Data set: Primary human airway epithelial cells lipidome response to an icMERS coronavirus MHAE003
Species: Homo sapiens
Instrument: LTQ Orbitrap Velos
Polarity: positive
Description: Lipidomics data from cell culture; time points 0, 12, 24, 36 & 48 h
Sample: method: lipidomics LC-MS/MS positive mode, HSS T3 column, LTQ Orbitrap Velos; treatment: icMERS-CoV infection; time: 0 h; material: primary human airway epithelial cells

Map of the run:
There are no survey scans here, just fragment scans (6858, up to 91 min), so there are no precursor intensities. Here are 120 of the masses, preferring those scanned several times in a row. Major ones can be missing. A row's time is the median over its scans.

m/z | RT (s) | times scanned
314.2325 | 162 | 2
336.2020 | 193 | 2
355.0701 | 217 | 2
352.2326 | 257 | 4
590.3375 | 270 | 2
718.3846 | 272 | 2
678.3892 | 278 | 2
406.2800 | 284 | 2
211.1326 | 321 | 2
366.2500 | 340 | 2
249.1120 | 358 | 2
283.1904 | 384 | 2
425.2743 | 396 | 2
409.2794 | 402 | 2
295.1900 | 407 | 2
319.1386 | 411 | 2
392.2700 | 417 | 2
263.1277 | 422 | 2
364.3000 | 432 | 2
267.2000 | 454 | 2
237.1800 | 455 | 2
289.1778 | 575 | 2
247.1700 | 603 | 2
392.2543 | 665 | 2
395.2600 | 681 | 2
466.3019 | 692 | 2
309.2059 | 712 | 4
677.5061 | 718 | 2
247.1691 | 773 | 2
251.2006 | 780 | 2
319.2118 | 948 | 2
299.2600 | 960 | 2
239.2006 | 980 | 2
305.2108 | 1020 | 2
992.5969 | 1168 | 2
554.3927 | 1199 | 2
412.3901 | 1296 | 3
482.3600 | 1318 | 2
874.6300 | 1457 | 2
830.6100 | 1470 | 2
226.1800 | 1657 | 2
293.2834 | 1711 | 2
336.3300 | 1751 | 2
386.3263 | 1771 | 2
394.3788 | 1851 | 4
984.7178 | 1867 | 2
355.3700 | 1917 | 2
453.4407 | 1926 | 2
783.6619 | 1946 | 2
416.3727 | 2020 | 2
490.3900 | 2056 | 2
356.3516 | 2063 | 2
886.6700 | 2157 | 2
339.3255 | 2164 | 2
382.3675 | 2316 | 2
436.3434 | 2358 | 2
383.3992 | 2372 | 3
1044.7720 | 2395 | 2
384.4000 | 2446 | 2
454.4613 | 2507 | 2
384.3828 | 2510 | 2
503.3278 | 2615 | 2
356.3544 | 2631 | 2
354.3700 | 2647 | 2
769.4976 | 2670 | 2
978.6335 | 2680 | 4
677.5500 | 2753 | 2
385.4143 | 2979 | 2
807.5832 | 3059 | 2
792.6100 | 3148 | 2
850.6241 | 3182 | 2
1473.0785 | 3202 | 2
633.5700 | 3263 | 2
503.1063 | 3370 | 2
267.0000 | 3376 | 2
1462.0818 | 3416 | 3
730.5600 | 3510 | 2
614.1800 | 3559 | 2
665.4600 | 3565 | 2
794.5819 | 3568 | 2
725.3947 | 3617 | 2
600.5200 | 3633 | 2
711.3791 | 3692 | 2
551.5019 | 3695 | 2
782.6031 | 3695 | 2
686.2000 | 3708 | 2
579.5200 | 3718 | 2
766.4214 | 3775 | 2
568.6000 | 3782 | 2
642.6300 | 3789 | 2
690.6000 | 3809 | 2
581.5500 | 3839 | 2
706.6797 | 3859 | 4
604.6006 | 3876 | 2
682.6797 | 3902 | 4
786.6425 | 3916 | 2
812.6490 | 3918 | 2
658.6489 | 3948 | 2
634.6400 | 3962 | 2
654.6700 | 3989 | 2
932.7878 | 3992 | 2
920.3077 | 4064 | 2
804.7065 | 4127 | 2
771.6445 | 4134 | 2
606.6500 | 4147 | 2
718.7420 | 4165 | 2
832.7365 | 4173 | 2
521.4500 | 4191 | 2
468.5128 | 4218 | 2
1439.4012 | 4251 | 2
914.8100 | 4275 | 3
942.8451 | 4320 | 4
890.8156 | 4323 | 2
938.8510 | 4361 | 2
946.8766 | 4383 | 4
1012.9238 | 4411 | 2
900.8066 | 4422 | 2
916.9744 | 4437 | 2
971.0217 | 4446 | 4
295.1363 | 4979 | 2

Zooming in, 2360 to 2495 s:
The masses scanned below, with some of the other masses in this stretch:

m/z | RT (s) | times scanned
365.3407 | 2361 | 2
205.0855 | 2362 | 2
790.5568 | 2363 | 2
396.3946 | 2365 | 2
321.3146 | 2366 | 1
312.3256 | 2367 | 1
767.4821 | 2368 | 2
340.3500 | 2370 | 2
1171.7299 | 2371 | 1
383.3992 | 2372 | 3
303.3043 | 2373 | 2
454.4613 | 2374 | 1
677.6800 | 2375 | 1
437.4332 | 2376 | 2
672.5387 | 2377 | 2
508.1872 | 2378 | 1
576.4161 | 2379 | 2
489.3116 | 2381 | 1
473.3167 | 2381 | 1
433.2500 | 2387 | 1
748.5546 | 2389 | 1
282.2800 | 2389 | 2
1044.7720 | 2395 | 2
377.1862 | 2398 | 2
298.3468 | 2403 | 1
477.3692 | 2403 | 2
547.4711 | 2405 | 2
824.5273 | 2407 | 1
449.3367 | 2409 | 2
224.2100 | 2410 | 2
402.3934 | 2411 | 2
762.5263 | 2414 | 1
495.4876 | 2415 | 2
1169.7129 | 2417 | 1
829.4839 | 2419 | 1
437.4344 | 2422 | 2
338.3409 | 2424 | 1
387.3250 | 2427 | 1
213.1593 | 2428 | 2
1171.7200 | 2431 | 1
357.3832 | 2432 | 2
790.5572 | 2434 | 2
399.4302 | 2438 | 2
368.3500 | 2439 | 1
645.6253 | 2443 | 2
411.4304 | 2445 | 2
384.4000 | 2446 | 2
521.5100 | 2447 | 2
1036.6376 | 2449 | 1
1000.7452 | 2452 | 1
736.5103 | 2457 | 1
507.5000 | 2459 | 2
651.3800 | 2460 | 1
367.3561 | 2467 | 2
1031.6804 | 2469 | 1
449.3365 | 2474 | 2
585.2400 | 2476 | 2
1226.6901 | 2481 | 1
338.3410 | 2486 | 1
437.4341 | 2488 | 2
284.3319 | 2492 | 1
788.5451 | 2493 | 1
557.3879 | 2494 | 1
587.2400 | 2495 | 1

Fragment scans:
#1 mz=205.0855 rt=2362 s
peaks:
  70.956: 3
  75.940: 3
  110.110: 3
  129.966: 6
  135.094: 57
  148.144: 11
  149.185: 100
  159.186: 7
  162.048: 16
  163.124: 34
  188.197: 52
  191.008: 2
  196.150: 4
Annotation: The ion is C12H13O3+. A better scan would help confirm this. Some main peaks are unassigned, so the spectrum may be mixed.

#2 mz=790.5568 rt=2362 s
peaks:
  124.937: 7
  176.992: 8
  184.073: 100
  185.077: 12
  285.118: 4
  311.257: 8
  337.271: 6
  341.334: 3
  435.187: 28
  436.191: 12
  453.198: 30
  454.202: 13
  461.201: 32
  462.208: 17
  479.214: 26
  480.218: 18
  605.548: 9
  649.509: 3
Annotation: Ion C42H81NO10P+, likely [M+H]+ of C42H80NO10P; structure open.

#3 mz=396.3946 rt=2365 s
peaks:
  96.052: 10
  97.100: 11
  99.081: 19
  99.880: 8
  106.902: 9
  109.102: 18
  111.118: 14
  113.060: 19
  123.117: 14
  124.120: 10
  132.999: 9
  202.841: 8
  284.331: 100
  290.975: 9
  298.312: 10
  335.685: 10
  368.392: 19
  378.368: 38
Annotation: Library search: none. Formula: undetermined. Low-mass fragments fit 123.117 C9H15+, 113.060 C6H9O2+, 111.118 C8H15+, 109.102 C8H13+, 99.081 C6H11O+, 97.100 C7H13+.

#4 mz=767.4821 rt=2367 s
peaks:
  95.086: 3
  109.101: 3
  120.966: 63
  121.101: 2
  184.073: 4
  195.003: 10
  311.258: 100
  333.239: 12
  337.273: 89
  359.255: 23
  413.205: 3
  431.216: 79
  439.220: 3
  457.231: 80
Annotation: Tentative composition C40H73NaO10P+.
Peak assignments: 457.231 C21H39NaO7P+; 359.255 C21H36NaO3+; 333.239 C19H34NaO3+; 311.258 C19H35O3+; 195.003 C3H9NaO6P+

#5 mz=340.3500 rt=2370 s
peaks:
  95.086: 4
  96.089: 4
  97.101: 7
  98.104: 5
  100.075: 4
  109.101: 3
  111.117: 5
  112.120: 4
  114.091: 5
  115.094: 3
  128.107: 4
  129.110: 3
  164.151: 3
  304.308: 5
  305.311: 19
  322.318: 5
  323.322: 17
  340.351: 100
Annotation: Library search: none. Formula: undetermined. Low-mass fragments fit 111.117 C8H15+, 109.101 C8H13+, 97.101 C7H13+, 95.086 C7H11+.

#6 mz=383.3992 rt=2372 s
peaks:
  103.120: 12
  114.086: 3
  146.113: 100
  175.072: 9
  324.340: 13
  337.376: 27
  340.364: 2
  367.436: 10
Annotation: The ion is C24H51N2O+. A better scan would help confirm this. Some main peaks are unassigned, so the spectrum may be mixed.

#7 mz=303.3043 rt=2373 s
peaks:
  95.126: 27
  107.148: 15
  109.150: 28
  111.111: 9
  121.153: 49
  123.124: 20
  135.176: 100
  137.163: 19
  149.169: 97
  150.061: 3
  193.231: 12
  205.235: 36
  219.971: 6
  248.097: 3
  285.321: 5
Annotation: The ion is C22H39+. A better scan would help confirm this. Some main peaks are unassigned, so the spectrum may be mixed.

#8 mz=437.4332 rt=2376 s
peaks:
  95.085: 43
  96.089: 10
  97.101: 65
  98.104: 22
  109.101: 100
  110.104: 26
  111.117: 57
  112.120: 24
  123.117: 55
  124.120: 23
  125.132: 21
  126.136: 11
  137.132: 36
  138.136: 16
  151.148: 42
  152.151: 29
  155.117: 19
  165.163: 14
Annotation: Tentative composition C29H57O2+.
Peak assignments: 165.163 C12H21+; 151.148 C11H19+; 137.132 C10H17+; 125.132 C9H17+; 123.117 C9H15+; 111.117 C8H15+; 109.101 C8H13+; 97.101 C7H13+; 95.085 C7H11+

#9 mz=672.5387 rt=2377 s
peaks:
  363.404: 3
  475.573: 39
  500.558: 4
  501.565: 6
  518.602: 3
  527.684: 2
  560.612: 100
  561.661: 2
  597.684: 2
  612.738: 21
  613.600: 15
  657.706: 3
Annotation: Likely inorganic or metal-containing ion. A better scan would help confirm this.

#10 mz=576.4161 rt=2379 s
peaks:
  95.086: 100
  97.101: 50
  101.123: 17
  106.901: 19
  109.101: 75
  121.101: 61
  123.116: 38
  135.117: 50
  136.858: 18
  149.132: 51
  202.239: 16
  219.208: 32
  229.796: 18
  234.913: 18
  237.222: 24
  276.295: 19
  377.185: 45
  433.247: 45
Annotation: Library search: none. Formula: undetermined. Low-mass fragments fit 149.132 C11H17+, 135.117 C10H15+, 123.116 C9H15+, 121.101 C9H13+, 109.101 C8H13+, 97.101 C7H13+, 95.086 C7H11+.

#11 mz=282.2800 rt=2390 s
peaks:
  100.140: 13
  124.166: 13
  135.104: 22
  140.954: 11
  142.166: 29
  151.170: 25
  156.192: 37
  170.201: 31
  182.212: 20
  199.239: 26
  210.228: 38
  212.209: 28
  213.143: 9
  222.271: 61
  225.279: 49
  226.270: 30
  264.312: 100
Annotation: Tentative composition C18H36NO+. A better scan would help confirm this. Some main peaks are unassigned, so the spectrum may be mixed.

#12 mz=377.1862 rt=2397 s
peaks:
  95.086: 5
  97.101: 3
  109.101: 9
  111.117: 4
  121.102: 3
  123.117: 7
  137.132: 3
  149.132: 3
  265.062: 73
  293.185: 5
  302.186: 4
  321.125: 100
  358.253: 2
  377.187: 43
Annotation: Tentative composition C21H30O4P+.
Possible structures for C21H29O4P [M+H]+ (probability): bis(4-tert-butylphenyl) methyl phosphate, COP(=O)(Oc1ccc(C(C)(C)C)cc1)Oc1ccc(C(C)(C)C)cc1 0.12; bis(2-tert-butylphenyl) methyl phosphate, COP(=O)(Oc1ccccc1C(C)(C)C)Oc1ccccc1C(C)(C)C 0.04; other 0.84
Peak assignments: 377.187 C21H30O4P+ (precursor); 321.125 C17H22O4P+; 265.062 C13H14O4P+; 123.117 C9H15+; 109.101 C8H13+; 95.086 C7H11+

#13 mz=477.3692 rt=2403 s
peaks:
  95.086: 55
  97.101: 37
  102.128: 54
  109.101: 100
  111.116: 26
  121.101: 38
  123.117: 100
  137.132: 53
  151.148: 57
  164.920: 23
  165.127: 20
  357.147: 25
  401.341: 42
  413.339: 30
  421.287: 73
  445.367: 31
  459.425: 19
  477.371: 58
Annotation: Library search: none. Formula: undetermined. Low-mass fragments fit 151.148 C11H19+, 137.132 C10H17+, 123.117 C9H15+, 121.101 C9H13+, 111.116 C8H15+, 109.101 C8H13+, 102.128 C6H16N+, 97.101 C7H13+, 95.086 C7H11+.

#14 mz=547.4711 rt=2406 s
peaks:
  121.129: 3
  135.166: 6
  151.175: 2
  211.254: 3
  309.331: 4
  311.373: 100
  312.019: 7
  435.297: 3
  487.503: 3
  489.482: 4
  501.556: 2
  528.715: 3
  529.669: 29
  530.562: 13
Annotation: The ion is C35H63O4+. A better scan would help confirm this. Some main peaks are unassigned, so the spectrum may be mixed.

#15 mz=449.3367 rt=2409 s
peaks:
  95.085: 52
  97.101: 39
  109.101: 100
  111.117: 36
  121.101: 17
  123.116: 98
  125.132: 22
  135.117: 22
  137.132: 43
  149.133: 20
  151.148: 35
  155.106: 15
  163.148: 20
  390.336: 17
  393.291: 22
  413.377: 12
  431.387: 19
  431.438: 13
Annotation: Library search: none. Formula candidates: C26H45N2O4+ 0.64. If right, neutral C26H44N2O4, [M+H]+. Under C26H45N2O4+: fragments: 390.336 C25H44NO2+, 163.148 C12H19+, 155.106 C9H15O2+, 151.148 C11H19+, 149.133 C11H17+, 137.132 C10H17+, 135.117 C10H15+, 125.132 C9H17+, 123.116 C9H15+, 121.101 C9H13+, 111.117 C8H15+, 109.101 C8H13+, 97.101 C7H13+, 95.085 C7H11+.

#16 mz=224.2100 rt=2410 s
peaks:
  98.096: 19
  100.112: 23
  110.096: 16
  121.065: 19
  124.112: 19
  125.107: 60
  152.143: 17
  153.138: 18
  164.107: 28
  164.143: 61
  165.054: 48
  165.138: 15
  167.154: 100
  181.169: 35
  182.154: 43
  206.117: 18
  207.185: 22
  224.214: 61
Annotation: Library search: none. Formula: undetermined. Losses from the precursor: C3H9N to 165.138. Low-mass fragments fit 167.154 C10H19N2+, 165.138 C10H17N2+, 164.143 C11H18N+, 153.138 C9H17N2+, 152.143 C10H18N+, 125.107 C7H13N2+, 110.096 C7H12N+, 100.112 C6H14N+.

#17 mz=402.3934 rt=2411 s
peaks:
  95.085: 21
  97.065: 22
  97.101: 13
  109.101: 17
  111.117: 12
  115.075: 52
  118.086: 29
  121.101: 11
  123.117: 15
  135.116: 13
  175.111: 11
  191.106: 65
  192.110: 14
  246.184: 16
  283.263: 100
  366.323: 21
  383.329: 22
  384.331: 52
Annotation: Tentative composition C24H52NO3+. A better scan would help confirm this.

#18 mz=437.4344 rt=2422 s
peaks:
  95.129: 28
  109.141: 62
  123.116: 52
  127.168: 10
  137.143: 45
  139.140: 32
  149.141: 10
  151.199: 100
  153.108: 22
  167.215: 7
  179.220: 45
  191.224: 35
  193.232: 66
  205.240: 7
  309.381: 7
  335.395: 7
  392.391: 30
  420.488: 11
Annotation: The ion is C29H57O2+. A better scan would help confirm this. Some main peaks are unassigned, so the spectrum may be mixed.

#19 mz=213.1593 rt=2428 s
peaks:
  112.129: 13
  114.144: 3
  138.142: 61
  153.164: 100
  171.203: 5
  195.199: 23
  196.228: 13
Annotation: The ion is C11H21N2O2+. A better scan would help confirm this. Some main peaks are unassigned, so the spectrum may be mixed.

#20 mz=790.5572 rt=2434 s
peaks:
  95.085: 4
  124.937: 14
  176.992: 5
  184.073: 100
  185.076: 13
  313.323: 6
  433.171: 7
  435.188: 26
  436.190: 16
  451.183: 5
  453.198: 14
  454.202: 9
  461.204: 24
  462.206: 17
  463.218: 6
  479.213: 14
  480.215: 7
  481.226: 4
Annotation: Ion C42H81NO10P+, likely [M+H]+ of C42H80NO10P; structure open.

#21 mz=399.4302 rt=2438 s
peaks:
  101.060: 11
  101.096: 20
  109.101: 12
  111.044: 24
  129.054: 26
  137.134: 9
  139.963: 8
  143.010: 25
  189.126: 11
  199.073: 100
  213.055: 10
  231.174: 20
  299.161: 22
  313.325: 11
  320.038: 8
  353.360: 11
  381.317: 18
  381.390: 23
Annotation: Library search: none. Formula: undetermined. Low-mass fragments fit 111.044 C6H7O2+, 109.101 C8H13+, 101.096 C6H13O+.

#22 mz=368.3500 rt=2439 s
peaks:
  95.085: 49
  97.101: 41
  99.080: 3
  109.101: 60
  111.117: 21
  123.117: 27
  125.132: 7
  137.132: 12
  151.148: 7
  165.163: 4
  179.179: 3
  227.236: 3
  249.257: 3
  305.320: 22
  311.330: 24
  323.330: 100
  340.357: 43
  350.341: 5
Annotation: Tentative composition C23H46NO2+.
Peak assignments: 350.341 C23H44NO+; 340.357 C22H46NO+; 323.330 C22H43O+; 311.330 C21H43O+; 305.320 C22H41+; 151.148 C11H19+; 137.132 C10H17+; 125.132 C9H17+; 123.117 C9H15+; 111.117 C8H15+; 109.101 C8H13+; 97.101 C7H13+; 95.085 C7H11+

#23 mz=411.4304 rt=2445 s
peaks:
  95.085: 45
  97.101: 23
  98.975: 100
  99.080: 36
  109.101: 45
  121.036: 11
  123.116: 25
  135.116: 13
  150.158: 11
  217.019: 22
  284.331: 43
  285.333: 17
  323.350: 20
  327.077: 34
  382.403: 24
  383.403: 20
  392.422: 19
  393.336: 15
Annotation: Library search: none. Formula: undetermined. Low-mass fragments fit 135.116 C10H15+, 123.116 C9H15+, 109.101 C8H13+, 97.101 C7H13+, 95.085 C7H11+.

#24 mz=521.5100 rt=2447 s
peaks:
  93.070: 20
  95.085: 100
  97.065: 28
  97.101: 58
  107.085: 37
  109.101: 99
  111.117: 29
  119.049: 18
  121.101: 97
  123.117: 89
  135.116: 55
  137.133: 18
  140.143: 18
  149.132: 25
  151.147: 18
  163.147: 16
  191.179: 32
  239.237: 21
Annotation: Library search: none. Formula: undetermined. Low-mass fragments fit 163.147 C12H19+, 151.147 C11H19+, 149.132 C11H17+, 140.143 C9H18N+, 137.133 C10H17+, 135.116 C10H15+, 123.117 C9H15+, 121.101 C9H13+, 111.117 C8H15+, 109.101 C8H13+, 107.085 C8H11+, 97.101 C7H13+, 95.085 C7H11+, 93.070 C7H9+.

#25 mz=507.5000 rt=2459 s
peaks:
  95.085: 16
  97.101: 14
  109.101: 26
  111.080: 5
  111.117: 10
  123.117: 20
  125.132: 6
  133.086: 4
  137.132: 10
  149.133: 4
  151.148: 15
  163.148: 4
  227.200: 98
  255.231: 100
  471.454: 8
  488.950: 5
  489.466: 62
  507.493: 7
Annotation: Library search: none. Formula: undetermined. Low-mass fragments fit 151.148 C11H19+, 137.132 C10H17+, 125.132 C9H17+, 123.117 C9H15+, 111.117 C8H15+, 109.101 C8H13+, 97.101 C7H13+, 95.085 C7H11+.

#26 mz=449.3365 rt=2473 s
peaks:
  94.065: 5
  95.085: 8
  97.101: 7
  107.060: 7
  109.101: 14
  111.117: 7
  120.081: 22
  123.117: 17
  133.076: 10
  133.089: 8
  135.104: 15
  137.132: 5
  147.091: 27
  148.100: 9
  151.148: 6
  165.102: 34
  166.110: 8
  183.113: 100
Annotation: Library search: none. Formula candidates: C26H45N2O4+ 0.63. If right, neutral C26H44N2O4, [M+H]+. Under C26H45N2O4+: assigned ions: 183.113 C9H15N2O2+, 165.102 C9H13N2O+, 151.148 C11H19+, 147.091 C9H11N2+, 137.132 C10H17+, 133.076 C8H9N2+, 123.117 C9H15+, 120.081 C8H10N+, 111.117 C8H15+, 109.101 C8H13+, 107.060 C6H7N2+, 97.101 C7H13+, 95.085 C7H11+, 94.065 C6H8N+.

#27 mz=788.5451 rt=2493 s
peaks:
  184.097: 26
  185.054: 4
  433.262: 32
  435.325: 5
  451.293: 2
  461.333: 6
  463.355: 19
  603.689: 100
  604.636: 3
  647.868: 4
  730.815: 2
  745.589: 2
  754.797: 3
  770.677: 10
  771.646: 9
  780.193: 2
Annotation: Tentative composition C42H79NO10P+. A better scan would help confirm this. Some main peaks are unassigned, so the spectrum may be mixed.

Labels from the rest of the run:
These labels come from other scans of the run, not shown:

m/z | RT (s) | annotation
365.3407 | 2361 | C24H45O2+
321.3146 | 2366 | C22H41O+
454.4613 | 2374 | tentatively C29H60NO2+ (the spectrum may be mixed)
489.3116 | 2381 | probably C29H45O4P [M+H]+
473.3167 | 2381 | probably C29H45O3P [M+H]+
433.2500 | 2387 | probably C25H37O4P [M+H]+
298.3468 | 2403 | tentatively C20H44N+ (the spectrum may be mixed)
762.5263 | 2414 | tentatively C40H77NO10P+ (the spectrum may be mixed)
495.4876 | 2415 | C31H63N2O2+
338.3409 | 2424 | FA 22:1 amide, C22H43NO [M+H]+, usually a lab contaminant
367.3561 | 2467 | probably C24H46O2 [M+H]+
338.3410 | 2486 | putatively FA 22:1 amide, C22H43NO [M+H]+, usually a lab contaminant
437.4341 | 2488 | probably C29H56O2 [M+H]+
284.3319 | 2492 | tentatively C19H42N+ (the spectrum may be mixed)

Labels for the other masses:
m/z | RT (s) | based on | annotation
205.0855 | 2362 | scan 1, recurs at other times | probably C12H13O3+ (the spectrum may be mixed) (perhaps background, or a peak's tail)
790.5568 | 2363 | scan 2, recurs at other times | probably C42H80NO10P [M+H]+ (perhaps background, or a peak's tail)
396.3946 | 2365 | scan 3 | no label
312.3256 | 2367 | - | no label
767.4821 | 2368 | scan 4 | tentatively C40H73NaO10P+
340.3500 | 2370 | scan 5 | no label
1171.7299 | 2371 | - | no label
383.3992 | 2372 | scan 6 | probably C24H51N2O+ (the spectrum may be mixed)
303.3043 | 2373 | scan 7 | probably C22H39+ (the spectrum may be mixed)
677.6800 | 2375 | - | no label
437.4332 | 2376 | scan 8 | tentatively C29H57O2+
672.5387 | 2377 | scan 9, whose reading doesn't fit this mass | no label
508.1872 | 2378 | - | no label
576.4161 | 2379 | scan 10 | no label
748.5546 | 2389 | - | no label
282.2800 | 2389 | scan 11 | tentatively C18H36NO+ (the spectrum may be mixed)
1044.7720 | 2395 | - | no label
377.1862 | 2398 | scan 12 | tentatively C21H30O4P+
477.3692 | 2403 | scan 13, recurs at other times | no label (perhaps background, or a peak's tail)
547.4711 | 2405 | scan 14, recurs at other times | probably C35H63O4+ (the spectrum may be mixed) (perhaps background, or a peak's tail)
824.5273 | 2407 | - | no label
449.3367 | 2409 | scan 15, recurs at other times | no label (perhaps background, or a peak's tail)
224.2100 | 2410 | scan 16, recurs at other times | no label (perhaps background, or a peak's tail)
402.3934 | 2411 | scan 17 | tentatively C24H52NO3+
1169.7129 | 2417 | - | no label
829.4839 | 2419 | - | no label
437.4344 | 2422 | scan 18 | probably C29H57O2+ (the spectrum may be mixed)
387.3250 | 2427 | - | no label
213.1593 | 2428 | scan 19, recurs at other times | probably C11H21N2O2+ (the spectrum may be mixed) (perhaps background, or a peak's tail)
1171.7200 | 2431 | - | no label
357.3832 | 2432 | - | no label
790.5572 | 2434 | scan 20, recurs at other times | probably C42H80NO10P [M+H]+ (perhaps background, or a peak's tail)
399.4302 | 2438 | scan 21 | no label
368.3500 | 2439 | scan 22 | tentatively C23H46NO2+
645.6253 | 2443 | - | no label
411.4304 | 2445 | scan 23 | no label
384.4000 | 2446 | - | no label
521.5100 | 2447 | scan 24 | no label
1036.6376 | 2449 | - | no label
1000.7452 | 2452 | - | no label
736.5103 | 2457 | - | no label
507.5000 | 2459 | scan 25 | no label
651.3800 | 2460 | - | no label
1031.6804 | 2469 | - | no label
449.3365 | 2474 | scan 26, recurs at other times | no label (perhaps background, or a peak's tail)
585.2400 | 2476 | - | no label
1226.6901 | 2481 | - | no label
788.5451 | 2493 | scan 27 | tentatively C42H79NO10P+ (the spectrum may be mixed)
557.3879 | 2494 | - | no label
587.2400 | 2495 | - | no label